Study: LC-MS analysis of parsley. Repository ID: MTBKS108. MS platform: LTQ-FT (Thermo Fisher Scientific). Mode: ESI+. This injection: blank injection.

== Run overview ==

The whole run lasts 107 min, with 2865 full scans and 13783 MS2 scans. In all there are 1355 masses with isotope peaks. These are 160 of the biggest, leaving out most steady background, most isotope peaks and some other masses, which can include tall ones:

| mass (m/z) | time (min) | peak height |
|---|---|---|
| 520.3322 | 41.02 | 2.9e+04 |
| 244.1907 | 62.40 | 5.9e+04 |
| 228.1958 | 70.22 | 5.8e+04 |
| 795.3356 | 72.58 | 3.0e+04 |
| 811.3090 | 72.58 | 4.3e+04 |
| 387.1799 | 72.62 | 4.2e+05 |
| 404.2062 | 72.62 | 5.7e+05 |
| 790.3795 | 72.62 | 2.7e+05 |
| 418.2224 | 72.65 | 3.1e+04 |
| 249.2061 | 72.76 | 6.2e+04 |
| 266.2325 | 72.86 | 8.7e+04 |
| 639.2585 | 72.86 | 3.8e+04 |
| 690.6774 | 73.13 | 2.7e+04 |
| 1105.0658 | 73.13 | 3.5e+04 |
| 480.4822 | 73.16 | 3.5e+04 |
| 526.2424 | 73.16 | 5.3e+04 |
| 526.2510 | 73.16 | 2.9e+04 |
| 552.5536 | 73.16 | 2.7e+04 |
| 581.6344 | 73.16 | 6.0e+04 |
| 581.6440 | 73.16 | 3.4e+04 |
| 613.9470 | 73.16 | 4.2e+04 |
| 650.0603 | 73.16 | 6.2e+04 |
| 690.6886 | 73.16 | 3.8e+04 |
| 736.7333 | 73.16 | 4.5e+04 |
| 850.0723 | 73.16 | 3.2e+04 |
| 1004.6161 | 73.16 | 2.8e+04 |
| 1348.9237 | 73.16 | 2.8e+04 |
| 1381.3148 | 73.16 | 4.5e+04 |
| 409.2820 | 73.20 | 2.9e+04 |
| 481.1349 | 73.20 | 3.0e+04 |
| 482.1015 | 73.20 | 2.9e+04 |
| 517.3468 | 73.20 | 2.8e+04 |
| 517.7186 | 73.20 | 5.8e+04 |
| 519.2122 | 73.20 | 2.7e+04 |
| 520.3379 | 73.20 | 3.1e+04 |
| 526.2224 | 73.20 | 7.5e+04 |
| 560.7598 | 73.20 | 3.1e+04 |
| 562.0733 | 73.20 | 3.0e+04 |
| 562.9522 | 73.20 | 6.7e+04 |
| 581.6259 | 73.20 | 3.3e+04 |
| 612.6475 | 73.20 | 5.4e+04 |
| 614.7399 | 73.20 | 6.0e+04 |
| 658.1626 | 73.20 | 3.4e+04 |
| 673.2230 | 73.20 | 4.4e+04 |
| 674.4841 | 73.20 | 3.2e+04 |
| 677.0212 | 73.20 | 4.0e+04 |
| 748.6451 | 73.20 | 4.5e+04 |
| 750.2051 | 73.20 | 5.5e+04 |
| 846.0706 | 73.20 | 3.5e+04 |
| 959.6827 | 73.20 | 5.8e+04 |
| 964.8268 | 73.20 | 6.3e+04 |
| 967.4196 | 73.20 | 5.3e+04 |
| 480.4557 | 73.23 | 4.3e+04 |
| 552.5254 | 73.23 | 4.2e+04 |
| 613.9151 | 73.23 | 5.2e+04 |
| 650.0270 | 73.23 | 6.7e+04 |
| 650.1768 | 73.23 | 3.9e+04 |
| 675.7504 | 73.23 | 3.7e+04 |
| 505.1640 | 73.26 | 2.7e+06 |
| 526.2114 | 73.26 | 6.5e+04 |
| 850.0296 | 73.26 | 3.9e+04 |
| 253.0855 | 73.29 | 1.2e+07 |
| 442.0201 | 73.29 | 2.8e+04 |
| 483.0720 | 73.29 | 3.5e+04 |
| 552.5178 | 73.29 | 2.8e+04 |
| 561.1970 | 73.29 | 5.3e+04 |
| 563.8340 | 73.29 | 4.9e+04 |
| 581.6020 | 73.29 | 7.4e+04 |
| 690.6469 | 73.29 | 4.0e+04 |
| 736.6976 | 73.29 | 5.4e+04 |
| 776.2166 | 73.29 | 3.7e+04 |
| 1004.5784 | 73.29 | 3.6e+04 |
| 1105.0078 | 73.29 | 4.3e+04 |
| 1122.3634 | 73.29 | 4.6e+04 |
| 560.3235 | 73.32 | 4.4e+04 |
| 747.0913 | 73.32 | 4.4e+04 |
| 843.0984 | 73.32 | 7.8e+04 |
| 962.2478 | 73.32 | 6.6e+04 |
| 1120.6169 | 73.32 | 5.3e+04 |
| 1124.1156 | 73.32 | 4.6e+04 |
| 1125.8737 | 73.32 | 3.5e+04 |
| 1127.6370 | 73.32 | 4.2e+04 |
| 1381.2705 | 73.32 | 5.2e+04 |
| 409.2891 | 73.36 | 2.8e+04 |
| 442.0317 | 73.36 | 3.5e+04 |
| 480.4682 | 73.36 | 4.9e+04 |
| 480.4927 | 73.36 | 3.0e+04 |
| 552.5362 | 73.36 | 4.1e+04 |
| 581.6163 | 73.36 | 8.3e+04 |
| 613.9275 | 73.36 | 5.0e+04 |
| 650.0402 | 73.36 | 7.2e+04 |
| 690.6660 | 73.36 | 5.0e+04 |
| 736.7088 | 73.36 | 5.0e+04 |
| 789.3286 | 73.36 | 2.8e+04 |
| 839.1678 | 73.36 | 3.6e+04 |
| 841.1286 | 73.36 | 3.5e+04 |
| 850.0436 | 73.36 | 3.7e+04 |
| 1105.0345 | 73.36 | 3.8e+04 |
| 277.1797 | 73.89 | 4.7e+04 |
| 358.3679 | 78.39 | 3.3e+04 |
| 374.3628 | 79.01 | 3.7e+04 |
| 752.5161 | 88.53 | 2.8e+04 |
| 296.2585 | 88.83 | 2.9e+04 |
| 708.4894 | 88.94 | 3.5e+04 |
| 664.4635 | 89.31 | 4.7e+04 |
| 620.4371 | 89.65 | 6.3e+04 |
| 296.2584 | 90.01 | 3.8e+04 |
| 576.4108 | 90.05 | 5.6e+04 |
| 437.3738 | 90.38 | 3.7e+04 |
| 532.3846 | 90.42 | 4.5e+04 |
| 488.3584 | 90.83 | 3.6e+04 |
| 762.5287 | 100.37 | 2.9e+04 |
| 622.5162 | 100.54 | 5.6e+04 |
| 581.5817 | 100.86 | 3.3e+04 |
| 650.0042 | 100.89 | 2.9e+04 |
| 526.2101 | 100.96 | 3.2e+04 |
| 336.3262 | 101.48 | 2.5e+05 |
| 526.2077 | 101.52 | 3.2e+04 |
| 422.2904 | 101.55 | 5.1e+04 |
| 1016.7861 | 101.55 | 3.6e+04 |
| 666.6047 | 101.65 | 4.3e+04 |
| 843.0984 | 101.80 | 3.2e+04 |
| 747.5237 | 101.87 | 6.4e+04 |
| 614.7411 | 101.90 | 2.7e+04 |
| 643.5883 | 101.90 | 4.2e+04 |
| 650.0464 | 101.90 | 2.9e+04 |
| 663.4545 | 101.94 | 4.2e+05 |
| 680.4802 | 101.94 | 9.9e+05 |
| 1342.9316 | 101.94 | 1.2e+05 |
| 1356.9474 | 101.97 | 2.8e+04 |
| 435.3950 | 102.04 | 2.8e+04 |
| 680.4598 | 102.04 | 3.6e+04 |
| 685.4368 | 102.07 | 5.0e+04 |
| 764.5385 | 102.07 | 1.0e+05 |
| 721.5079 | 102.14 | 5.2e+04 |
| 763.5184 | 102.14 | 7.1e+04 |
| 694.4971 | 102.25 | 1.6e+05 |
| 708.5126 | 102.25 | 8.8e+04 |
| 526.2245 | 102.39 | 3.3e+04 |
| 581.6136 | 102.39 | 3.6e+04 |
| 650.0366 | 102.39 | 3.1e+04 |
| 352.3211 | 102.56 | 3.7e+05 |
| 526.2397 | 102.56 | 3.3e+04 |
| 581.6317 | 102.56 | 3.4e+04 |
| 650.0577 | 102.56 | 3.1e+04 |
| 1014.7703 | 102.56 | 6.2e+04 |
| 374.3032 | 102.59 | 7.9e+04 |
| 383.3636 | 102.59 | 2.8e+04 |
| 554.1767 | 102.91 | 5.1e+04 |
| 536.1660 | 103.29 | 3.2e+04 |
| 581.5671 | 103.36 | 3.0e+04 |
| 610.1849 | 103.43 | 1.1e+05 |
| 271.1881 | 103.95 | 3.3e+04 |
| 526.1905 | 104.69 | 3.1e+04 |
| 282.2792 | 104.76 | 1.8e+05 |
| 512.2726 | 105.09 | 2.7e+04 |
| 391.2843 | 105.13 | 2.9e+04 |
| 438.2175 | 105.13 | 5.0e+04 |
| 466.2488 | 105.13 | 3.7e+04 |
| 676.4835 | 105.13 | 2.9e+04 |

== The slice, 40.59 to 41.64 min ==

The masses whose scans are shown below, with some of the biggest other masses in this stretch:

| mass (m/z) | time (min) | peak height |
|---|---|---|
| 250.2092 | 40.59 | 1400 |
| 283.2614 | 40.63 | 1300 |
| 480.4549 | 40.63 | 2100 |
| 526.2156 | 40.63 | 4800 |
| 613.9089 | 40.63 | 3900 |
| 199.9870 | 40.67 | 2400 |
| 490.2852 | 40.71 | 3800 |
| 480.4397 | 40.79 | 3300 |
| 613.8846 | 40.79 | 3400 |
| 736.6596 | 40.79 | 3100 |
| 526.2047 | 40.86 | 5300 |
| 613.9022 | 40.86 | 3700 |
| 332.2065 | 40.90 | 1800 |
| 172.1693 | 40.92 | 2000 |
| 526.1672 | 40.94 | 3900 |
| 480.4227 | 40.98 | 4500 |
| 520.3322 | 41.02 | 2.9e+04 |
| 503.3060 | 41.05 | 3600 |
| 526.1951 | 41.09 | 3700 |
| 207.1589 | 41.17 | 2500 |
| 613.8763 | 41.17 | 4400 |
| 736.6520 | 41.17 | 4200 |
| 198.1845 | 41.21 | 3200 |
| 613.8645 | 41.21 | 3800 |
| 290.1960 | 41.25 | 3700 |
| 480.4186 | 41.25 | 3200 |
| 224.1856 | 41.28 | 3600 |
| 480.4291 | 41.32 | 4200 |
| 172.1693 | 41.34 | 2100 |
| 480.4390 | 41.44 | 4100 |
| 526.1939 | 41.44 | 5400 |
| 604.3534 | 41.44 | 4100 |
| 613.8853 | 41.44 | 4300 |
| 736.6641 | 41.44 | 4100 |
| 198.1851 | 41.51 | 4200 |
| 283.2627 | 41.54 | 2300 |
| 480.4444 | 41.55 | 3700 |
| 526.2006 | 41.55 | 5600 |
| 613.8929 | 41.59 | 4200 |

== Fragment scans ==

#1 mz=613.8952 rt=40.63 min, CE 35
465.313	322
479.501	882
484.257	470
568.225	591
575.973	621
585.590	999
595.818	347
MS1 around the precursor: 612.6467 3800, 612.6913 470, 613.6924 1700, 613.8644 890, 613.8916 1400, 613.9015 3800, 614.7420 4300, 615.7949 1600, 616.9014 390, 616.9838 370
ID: Reads as inorganic or metal-containing ion. (p = 0.65) The spectrum may be mixed.

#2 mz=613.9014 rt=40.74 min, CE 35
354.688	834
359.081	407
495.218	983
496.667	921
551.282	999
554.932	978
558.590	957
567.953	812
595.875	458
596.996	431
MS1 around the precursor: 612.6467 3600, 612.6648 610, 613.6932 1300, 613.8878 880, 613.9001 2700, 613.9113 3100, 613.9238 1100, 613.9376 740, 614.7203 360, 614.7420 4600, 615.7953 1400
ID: Reads as inorganic or metal-containing ion. (p = 0.65) The spectrum may be mixed.

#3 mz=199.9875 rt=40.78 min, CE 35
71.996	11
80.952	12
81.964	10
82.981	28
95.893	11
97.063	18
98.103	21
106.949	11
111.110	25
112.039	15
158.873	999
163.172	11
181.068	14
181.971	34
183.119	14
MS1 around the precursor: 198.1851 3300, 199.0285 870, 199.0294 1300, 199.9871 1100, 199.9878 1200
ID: Reads as inorganic or metal-containing ion. (p = 0.65)

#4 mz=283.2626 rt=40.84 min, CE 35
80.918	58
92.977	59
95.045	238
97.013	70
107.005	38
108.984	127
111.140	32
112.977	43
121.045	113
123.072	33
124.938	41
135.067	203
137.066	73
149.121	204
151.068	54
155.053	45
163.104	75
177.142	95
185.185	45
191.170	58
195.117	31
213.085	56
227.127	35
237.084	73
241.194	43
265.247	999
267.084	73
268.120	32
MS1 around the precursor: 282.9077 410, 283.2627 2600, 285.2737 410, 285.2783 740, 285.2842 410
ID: Best ion formula, uncertain: C18H35O2+. Much of the strong signal is not assigned to this ion.

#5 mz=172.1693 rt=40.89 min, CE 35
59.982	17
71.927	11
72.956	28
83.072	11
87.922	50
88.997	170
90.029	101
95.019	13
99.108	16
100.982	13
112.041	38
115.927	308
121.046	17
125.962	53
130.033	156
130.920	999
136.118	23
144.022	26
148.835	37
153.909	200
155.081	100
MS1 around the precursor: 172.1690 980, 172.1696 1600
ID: Best ion formula, uncertain: C10H22NO+. Much of the strong signal is not assigned to this ion.

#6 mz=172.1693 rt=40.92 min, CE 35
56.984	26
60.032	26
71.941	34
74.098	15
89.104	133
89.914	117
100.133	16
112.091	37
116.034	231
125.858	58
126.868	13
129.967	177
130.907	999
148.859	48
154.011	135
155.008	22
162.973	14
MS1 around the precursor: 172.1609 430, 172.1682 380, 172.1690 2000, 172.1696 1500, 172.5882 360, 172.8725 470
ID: Best ion formula, uncertain: C10H22NO+. This scan alone may not settle the call. Much of the strong signal is not assigned to this ion. The spectrum may be mixed.

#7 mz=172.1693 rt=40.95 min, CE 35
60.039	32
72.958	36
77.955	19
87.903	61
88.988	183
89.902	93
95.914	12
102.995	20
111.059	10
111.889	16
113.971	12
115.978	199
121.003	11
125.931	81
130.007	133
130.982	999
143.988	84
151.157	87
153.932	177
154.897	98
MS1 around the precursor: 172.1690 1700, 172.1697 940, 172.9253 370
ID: Best ion formula, uncertain: C10H22NO+. Much of the strong signal is not assigned to this ion.

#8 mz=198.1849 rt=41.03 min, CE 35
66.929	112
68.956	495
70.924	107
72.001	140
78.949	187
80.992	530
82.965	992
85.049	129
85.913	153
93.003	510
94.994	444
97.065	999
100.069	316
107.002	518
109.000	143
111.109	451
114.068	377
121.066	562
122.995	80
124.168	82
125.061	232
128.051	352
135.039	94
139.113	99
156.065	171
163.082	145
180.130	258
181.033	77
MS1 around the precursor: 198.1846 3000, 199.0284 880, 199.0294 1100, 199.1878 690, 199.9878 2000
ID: Best ion formula, uncertain: C12H24NO+. Much of the strong signal is not assigned to this ion.

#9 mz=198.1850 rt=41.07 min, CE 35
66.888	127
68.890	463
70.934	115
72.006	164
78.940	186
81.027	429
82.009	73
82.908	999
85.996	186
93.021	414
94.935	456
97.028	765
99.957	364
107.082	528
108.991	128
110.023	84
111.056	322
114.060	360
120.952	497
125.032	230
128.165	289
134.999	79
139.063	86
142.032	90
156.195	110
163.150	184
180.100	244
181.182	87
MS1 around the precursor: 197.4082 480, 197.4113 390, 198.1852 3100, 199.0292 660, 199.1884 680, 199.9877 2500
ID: Best ion formula, uncertain: C12H24NO+. Much of the strong signal is not assigned to this ion.

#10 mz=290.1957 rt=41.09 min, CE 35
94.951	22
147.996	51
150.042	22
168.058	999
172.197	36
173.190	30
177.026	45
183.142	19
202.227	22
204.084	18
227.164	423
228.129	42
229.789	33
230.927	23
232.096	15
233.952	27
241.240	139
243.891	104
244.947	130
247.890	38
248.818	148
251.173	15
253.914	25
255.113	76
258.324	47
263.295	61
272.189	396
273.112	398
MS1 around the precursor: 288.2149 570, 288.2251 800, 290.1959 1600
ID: Best ion formula, uncertain: C14H28NO5+. Much of the strong signal is not assigned to this ion.

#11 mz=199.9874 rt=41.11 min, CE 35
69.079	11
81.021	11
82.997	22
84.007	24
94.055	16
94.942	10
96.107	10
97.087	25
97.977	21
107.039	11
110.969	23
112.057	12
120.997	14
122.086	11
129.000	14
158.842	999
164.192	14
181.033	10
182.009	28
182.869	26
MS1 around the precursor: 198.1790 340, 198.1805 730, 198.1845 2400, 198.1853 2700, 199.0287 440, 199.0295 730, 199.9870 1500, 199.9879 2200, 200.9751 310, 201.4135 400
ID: Reads as inorganic or metal-containing ion. This scan alone may not settle the call. (p = 0.78)

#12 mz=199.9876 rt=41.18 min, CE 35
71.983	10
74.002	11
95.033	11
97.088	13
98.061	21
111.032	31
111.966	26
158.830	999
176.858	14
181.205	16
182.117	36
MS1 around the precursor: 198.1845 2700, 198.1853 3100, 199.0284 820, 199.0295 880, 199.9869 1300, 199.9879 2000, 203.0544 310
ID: Reads as inorganic or metal-containing ion. This scan alone may not settle the call. (p = 0.78)

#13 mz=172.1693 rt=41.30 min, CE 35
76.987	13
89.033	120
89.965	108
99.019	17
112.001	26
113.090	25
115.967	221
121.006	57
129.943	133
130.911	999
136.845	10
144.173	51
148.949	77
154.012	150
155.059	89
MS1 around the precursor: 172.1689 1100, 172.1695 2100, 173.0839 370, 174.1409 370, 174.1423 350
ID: Best ion formula, uncertain: C10H22NO+. This scan alone may not settle the call. Much of the strong signal is not assigned to this ion.

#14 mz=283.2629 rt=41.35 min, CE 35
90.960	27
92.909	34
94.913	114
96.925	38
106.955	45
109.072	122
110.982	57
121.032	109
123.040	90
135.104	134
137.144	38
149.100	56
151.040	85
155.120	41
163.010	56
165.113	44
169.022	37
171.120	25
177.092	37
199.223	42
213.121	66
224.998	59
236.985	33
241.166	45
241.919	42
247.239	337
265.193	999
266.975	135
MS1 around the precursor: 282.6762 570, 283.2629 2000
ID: Best ion formula, uncertain: C18H35O2+. Much of the strong signal is not assigned to this ion.

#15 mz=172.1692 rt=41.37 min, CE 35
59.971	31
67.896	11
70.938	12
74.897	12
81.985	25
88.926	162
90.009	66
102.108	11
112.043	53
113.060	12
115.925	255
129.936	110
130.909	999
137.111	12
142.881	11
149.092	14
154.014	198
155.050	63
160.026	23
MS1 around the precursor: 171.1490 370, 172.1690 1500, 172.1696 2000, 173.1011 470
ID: Best ion formula, uncertain: C10H22NO+. Much of the strong signal is not assigned to this ion.

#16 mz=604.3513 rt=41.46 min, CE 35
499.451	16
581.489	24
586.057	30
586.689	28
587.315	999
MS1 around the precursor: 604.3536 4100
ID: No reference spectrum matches. Candidate ion formulas, none certain: C30H56NO7P2+, score 0.11.

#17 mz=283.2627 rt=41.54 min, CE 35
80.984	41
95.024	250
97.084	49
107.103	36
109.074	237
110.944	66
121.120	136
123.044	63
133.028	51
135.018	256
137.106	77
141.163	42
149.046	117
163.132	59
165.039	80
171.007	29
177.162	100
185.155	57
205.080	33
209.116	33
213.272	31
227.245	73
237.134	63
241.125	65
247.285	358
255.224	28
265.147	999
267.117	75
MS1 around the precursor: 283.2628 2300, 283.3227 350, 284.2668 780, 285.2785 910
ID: Best ion formula, uncertain: C18H35O2+. Much of the strong signal is not assigned to this ion.

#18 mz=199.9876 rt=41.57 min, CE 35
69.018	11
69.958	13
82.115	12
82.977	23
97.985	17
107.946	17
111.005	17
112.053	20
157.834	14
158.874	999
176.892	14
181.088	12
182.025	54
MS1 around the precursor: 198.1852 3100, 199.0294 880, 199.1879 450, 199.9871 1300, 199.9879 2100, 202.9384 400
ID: Reads as inorganic or metal-containing ion. This scan alone may not settle the call. (p = 0.78)

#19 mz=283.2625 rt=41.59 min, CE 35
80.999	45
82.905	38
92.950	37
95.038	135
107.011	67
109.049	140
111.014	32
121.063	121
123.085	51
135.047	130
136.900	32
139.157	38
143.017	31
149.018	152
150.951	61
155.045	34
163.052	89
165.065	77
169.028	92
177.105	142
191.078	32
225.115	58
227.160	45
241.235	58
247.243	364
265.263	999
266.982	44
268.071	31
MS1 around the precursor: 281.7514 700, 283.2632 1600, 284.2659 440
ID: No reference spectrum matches. No confident formula. Losses from the precursor: 2 H2O to 247.243.

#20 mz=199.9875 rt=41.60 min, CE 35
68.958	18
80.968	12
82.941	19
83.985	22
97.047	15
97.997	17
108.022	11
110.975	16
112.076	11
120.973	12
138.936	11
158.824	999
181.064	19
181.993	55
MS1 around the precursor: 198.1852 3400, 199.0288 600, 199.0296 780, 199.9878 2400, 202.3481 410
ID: Reads as inorganic or metal-containing ion. This scan alone may not settle the call. (p = 0.78)

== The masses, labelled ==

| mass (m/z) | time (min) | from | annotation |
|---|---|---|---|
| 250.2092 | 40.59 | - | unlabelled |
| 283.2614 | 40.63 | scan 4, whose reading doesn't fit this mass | unlabelled |
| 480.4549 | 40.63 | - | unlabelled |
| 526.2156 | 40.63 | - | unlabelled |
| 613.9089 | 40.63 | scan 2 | probably an inorganic or metal-containing ion |
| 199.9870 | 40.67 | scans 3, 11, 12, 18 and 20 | probably an inorganic or metal-containing ion |
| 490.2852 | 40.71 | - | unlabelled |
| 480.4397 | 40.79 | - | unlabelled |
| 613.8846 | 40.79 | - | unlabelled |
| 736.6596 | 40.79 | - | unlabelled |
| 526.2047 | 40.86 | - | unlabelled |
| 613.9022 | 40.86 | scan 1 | probably an inorganic or metal-containing ion |
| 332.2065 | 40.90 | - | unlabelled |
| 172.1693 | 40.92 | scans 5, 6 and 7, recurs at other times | tentatively C10H22NO+ (the spectrum may be mixed) (perhaps background, or a peak's tail) |
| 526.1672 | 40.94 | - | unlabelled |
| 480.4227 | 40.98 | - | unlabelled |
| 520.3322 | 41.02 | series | likely a PEG-type polymer or detergent, in a series with steps of C2H4O |
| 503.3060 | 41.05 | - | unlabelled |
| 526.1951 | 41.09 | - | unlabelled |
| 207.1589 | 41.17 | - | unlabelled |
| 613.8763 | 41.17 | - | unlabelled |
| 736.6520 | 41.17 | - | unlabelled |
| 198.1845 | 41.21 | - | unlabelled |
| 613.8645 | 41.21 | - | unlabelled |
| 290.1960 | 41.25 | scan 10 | tentatively C14H28NO5+ (the spectrum may be mixed) |
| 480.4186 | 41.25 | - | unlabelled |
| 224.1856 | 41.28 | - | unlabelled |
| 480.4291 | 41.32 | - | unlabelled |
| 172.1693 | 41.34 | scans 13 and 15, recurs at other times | tentatively C10H22NO+ (the spectrum may be mixed) (perhaps background, or a peak's tail) |
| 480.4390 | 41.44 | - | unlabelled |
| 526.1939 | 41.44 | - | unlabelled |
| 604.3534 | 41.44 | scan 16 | unlabelled |
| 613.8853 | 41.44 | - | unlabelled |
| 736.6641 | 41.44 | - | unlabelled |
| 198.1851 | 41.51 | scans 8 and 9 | tentatively C12H24NO+ (the spectrum may be mixed) |
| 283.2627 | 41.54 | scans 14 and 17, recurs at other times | tentatively C18H35O2+ (the spectrum may be mixed) (perhaps background, or a peak's tail) |
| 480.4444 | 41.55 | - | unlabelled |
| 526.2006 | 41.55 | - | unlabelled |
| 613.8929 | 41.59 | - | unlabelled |